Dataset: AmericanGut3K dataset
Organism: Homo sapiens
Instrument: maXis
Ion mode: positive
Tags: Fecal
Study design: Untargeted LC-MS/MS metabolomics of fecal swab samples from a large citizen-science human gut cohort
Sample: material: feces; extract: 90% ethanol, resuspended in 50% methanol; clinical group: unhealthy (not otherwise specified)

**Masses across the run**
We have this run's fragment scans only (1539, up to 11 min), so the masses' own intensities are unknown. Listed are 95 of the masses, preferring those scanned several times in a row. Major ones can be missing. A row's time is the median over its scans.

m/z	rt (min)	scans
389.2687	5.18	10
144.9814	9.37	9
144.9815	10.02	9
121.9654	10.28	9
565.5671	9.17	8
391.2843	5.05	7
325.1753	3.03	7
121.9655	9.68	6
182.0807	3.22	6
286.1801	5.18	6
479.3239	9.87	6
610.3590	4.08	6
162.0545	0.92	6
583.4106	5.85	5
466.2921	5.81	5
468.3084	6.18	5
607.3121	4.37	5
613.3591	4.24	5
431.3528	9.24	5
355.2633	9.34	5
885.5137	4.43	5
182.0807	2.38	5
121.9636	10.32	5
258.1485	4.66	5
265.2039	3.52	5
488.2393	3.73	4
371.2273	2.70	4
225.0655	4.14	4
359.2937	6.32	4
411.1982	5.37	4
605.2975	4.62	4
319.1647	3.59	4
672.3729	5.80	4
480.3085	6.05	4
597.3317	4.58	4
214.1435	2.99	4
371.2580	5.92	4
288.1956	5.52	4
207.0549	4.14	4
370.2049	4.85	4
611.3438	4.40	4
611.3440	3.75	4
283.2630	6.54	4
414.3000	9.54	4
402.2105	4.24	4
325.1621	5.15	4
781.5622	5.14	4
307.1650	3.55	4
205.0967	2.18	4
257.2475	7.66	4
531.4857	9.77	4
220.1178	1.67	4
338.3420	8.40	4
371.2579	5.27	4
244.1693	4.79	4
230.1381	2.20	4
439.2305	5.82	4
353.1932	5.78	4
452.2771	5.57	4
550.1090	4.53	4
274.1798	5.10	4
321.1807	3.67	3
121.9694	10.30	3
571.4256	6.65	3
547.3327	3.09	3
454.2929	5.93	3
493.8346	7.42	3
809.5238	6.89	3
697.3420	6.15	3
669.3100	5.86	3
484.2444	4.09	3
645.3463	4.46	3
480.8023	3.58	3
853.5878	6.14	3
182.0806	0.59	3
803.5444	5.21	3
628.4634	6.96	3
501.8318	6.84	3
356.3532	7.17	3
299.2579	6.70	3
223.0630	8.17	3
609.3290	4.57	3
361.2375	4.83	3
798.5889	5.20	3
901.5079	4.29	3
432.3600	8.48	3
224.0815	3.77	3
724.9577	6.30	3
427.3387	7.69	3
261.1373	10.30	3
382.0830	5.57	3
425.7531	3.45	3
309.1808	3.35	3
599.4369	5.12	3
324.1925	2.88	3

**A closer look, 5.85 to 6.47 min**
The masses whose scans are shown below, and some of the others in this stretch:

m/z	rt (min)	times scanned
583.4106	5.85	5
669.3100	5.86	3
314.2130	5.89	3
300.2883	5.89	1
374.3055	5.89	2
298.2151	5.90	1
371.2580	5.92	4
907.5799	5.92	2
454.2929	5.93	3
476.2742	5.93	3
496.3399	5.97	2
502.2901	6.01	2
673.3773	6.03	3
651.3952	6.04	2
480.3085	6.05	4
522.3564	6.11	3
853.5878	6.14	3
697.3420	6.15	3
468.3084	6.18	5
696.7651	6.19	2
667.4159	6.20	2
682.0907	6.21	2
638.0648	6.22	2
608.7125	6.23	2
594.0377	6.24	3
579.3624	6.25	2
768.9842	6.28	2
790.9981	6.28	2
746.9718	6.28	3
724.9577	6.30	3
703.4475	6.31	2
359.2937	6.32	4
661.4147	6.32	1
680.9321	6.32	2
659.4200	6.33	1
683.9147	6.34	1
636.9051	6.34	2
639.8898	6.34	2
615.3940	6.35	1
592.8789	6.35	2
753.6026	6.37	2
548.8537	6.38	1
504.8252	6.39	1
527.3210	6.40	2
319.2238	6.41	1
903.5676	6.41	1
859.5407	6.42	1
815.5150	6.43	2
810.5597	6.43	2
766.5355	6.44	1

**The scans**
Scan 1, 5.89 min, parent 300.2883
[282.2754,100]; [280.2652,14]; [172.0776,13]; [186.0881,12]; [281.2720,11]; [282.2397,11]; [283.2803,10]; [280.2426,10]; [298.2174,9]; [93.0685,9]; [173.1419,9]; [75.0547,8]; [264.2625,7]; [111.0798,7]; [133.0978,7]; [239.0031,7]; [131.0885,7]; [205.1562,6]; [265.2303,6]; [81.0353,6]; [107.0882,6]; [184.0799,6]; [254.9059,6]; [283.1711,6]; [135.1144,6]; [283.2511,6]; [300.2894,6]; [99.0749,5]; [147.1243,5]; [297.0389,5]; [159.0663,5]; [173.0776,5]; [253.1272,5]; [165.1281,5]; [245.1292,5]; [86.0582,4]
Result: Ion formula C18H38NO2+; adduct and structure open. A better scan would help confirm this.

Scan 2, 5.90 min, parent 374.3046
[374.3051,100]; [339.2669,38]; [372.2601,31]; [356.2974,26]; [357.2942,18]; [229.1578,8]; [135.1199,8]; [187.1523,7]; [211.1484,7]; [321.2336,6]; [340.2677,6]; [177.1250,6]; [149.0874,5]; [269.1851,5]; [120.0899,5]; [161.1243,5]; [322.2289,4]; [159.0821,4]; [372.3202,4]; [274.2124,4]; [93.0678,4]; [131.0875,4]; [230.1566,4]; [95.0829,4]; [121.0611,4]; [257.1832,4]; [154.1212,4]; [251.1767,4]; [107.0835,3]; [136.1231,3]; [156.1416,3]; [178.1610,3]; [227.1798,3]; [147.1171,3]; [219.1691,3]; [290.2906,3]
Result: Ion formula C24H40NO2+; adduct and structure open.

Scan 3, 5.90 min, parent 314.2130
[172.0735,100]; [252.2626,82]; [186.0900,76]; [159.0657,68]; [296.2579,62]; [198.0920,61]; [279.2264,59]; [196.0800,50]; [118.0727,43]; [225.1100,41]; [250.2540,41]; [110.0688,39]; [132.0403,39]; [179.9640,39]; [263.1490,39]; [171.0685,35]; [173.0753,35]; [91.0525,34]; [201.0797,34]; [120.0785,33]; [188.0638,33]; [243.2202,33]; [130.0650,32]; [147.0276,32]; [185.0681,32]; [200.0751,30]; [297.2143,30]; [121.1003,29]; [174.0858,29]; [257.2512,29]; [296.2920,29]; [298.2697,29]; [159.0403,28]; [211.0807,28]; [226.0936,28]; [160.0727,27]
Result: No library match. No confident formula. Fragments with one fitting formula: 130.0650 C9H8N+, 121.1003 C9H13+. Often a marker: 130.0650 (indole methylene); isomers are possible.

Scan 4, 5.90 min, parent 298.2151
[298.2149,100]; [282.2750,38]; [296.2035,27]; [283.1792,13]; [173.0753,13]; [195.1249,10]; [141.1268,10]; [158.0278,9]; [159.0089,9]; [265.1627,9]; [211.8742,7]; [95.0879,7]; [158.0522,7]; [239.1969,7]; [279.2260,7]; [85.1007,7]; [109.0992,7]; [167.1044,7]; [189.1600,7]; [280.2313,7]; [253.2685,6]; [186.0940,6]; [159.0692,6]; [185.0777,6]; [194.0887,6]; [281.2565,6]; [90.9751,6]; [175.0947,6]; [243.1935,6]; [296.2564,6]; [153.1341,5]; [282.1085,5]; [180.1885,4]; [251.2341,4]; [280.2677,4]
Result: Ion formula probably C20H28NO+. A better scan would help confirm this.

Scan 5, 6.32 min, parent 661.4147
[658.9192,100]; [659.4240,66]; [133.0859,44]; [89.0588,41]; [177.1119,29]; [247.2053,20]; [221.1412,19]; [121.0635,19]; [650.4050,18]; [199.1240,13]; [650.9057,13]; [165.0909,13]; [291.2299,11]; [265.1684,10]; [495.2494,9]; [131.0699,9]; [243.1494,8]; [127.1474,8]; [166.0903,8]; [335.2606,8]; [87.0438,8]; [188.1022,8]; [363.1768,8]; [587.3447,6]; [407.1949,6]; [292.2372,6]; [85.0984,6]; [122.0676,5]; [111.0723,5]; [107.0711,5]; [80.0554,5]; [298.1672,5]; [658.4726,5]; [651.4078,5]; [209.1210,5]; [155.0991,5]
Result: Ion formula probably C34H61O12+. This ion alone may not settle the call.

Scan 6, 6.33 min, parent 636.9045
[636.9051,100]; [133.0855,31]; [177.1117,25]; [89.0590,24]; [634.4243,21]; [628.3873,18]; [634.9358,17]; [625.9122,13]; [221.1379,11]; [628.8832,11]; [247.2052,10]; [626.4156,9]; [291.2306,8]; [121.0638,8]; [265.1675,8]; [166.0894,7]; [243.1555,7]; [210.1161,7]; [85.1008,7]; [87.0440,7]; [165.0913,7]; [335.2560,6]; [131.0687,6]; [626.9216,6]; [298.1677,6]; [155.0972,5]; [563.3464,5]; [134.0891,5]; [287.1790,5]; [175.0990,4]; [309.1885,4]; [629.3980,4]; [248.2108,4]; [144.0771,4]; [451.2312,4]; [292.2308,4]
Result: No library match. No confident formula. Fragments with one fitting formula: 133.0855 C6H13O3+, 121.0638 C8H9O+, 89.0590 C4H9O2+, 87.0440 C4H7O2+, 85.1008 C6H13+. Often a marker: 133.0855 (polyethylene glycol unit), 89.0590 (polyethylene glycol unit); isomers are possible.

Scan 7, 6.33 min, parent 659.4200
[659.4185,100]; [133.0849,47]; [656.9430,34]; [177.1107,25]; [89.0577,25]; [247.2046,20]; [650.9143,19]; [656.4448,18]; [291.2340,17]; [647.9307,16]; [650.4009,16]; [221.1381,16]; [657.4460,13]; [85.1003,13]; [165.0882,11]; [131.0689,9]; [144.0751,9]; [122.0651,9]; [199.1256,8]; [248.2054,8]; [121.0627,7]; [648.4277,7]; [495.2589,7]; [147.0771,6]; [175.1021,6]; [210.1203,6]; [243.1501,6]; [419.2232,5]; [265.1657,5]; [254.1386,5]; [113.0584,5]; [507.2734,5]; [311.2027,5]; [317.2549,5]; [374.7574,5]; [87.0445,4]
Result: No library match. No confident formula. Fragments with one fitting formula: 133.0849 C6H13O3+, 85.1003 C6H13+. Often a marker: 133.0849 (polyethylene glycol unit); isomers are possible.

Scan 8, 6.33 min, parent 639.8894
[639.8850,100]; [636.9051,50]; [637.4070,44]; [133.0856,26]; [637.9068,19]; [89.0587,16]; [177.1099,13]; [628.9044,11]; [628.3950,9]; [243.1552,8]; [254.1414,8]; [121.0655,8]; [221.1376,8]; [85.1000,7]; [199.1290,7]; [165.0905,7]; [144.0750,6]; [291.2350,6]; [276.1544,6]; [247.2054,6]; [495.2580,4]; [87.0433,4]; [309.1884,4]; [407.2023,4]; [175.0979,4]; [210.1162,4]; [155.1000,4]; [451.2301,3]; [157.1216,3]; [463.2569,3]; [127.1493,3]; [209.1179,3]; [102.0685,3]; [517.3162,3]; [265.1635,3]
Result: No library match. No confident formula. Fragments with one fitting formula: 165.0905 C10H13O2+, 157.1216 C9H17O2+, 133.0856 C6H13O3+, 87.0433 C4H7O2+. Often a marker: 133.0856 (polyethylene glycol unit); isomers are possible.

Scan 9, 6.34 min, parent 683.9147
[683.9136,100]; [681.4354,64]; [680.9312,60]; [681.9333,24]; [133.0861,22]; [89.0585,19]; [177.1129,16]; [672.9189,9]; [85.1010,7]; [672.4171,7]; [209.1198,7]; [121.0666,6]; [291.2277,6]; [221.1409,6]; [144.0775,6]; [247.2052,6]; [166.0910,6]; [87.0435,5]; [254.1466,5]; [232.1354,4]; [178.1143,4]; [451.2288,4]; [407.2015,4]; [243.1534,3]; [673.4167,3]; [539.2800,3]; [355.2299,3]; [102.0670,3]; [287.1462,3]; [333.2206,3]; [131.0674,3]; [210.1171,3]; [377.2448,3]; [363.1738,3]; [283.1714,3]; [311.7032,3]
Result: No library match. No confident formula. Fragments with one fitting formula: 87.0435 C4H7O2+, 85.1010 C6H13+.

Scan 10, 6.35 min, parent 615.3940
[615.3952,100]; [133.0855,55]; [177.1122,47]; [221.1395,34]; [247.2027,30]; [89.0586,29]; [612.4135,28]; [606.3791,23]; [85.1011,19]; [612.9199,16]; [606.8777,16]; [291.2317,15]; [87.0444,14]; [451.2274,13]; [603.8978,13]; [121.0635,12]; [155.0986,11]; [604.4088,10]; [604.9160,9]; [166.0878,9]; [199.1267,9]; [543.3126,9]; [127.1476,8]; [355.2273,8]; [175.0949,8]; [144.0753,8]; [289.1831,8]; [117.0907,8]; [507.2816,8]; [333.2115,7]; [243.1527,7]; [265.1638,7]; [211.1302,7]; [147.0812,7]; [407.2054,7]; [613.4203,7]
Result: Ion formula probably C29H59O13+. A better scan would help confirm this.

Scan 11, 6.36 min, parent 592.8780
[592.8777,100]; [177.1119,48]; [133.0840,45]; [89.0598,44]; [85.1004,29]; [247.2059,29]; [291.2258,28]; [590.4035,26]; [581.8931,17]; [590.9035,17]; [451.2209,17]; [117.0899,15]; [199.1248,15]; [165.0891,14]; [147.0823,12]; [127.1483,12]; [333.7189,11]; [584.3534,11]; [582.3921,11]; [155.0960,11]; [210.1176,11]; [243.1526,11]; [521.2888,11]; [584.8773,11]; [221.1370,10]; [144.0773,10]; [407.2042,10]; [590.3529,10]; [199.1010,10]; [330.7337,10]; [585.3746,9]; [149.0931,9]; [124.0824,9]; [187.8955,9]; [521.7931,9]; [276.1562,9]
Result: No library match. No confident formula. Fragments with one fitting formula: 89.0598 C4H9O2+, 85.1004 C6H13+. Often a marker: 89.0598 (polyethylene glycol unit); isomers are possible.

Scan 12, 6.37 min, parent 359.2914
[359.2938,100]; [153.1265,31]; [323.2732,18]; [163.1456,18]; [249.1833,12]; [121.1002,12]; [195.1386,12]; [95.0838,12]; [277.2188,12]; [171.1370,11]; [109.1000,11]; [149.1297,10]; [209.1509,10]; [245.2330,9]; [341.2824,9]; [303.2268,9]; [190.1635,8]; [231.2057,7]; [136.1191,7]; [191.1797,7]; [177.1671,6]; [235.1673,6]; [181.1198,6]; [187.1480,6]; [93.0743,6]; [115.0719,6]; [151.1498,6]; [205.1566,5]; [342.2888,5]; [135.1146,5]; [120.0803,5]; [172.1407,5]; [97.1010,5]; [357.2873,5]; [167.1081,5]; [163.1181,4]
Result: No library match. No confident formula. Neutral losses: C4H8 to 303.2268. Fragments with one fitting formula: 171.1370 C10H19O2+, 153.1265 C10H17O+, 121.1002 C9H13+, 120.0803 C8H10N+, 97.1010 C7H13+. Often a marker: 120.0803 (phenylalanine immonium); isomers are possible.

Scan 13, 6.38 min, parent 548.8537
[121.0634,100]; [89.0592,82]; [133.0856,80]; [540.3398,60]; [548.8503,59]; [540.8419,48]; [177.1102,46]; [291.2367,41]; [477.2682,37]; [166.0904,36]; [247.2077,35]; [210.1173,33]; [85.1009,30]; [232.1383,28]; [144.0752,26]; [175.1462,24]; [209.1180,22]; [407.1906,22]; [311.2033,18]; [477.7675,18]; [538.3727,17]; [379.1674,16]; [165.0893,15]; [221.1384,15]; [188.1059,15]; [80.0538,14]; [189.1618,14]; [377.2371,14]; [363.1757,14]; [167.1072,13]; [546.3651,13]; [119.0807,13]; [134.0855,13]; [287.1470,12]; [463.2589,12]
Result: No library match. No confident formula. Fragments with one fitting formula: 133.0856 C6H13O3+, 119.0807 C4H11N2O2+, 89.0592 C4H9O2+, 85.1009 C6H13+. Often a marker: 133.0856 (polyethylene glycol unit), 89.0592 (polyethylene glycol unit); isomers are possible.

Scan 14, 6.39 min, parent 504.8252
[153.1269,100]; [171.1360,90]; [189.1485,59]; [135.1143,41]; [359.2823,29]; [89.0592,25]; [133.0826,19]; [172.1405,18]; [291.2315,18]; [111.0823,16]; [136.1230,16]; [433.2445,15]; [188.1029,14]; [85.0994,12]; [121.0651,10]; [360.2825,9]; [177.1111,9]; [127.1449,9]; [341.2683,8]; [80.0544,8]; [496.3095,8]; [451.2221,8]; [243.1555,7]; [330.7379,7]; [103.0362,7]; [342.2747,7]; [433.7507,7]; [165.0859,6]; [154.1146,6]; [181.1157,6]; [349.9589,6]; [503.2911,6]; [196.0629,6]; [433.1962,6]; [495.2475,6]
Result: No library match. No confident formula. Fragments with one fitting formula: 153.1269 C10H17O+, 89.0592 C4H9O2+. Often a marker: 89.0592 (polyethylene glycol unit); isomers are possible.

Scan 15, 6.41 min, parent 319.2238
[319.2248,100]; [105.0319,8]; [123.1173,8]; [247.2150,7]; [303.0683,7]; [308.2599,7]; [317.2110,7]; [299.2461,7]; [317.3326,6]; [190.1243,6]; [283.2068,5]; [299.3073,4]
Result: Ion formula C18H32NaO3+; adduct and structure open. This ion alone may not settle the call.

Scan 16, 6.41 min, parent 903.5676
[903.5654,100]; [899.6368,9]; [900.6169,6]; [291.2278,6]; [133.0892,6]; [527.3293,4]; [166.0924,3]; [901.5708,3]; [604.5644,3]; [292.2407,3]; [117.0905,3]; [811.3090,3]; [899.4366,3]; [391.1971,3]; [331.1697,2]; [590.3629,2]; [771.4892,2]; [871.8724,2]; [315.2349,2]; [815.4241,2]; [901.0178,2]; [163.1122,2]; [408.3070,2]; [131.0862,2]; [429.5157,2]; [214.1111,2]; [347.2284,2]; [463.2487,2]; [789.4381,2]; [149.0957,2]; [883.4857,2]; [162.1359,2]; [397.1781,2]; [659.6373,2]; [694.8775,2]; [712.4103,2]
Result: Ion formula probably C45H84NaO16+. This ion alone may not settle the call.

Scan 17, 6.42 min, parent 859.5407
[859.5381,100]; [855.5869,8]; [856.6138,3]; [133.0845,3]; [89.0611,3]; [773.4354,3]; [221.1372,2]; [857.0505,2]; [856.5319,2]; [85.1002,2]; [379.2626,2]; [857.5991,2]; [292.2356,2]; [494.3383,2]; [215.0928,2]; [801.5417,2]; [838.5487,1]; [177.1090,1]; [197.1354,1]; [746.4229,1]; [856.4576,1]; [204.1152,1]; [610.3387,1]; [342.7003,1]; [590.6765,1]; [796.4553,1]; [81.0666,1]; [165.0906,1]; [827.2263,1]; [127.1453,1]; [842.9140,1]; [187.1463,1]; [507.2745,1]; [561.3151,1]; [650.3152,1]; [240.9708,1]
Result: Ion formula probably C43H80NaO15+. A better scan would help confirm this.

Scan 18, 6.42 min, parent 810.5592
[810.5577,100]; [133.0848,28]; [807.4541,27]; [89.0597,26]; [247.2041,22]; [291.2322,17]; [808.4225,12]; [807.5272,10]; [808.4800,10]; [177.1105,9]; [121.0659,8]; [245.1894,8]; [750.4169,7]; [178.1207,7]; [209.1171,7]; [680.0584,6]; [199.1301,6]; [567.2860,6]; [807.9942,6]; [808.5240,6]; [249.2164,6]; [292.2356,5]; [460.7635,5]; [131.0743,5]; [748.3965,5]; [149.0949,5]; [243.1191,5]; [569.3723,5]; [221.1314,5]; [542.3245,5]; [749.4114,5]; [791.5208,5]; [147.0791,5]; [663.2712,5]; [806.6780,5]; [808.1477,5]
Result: Ion formula probably C41H80NO14+. A better scan would help confirm this.

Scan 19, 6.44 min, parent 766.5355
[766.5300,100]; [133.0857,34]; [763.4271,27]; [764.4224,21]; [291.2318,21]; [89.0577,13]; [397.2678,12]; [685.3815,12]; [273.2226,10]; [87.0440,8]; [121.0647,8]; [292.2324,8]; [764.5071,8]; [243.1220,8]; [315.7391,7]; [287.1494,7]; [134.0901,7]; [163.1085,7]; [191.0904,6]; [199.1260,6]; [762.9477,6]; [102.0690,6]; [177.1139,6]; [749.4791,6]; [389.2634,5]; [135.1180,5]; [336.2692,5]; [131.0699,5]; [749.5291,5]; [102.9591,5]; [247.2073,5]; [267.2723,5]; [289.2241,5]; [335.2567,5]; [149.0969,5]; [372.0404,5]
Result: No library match. No confident formula. Fragments with one fitting formula: 133.0857 C6H13O3+, 131.0699 C6H11O3+, 121.0647 C8H9O+, 87.0440 C4H7O2+. Often a marker: 133.0857 (polyethylene glycol unit); isomers are possible.

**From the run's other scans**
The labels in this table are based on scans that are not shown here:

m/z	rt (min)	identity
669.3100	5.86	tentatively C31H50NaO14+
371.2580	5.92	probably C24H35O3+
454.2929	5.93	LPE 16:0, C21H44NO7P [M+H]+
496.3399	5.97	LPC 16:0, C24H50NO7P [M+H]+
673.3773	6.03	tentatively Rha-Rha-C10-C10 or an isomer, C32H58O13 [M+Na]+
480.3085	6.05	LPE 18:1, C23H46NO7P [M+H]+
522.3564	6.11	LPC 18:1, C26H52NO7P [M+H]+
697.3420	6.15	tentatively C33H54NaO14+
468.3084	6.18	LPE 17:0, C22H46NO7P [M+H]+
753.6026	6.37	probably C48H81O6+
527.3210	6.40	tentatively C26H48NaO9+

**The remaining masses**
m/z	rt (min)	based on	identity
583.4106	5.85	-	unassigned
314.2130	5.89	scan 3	unassigned
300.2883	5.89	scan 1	probably C18H38NO2+
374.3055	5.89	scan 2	probably C24H40NO2+
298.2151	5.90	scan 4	tentatively C20H28NO+
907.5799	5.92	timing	probably [2M+H]+ of the molecule that gives 454.2929 (LPE 16:0)
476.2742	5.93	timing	probably [M+Na]+ of the molecule that gives 454.2929 (LPE 16:0)
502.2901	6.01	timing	probably [M+Na]+ of the molecule that gives 480.3085 (LPE 18:1)
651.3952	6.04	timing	probably [M+H]+ of the molecule that gives 673.3773 (tentatively Rha-Rha-C10-C10 or an isomer)
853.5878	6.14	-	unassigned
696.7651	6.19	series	probably a PEG-type polymer or detergent, one of a series with steps of C2H4O
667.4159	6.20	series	probably a PEG-type polymer or detergent, one of a series with steps of C2H4O
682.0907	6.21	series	probably a PEG-type polymer or detergent, one of a series with steps of C2H4O
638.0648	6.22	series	probably a PEG-type polymer or detergent, one of a series with steps of C2H4O
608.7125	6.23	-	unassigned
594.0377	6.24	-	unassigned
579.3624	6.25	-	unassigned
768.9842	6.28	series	probably a PEG-type polymer or detergent, one of a series with steps of C2H4O
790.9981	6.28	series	probably a PEG-type polymer or detergent, one of a series with steps of C2H4O
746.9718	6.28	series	probably a PEG-type polymer or detergent, one of a series with steps of C2H4O
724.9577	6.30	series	probably a PEG-type polymer or detergent, one of a series with steps of C2H4O
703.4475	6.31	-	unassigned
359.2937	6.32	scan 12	unassigned
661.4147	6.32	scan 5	tentatively C34H61O12+
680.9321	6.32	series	probably a PEG-type polymer or detergent, one of a series with steps of C2H4O
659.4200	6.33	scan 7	unassigned
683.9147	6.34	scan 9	unassigned
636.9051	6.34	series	probably a PEG-type polymer or detergent, one of a series with steps of C2H4O
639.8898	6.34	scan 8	unassigned
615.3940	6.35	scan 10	tentatively C29H59O13+
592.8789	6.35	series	probably a PEG-type polymer or detergent, one of a series with steps of C2H4O
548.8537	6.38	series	probably a PEG-type polymer or detergent, one of a series with steps of C2H4O
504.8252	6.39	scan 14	unassigned
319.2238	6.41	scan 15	probably C18H32NaO3+
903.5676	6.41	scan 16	tentatively C45H84NaO16+
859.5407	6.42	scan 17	tentatively C43H80NaO15+
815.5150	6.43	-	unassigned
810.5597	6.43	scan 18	tentatively C41H80NO14+
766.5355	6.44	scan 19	unassigned

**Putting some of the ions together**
- At 5.93 min, 3 masses probably come from one molecule, LPE 16:0 (C21H44NO7P): 454.2929 [M+H]+, 476.2742 [M+Na]+ and 907.5799 [2M+H]+.
- At 6.03 min, 2 masses probably come from one molecule, tentatively Rha-Rha-C10-C10 or an isomer (C32H58O13): 673.3773 [M+Na]+ and 651.3952 [M+H]+.
- At 6.05 min, 2 masses probably come from one molecule, LPE 18:1 (C23H46NO7P): 480.3085 [M+H]+ and 502.2901 [M+Na]+.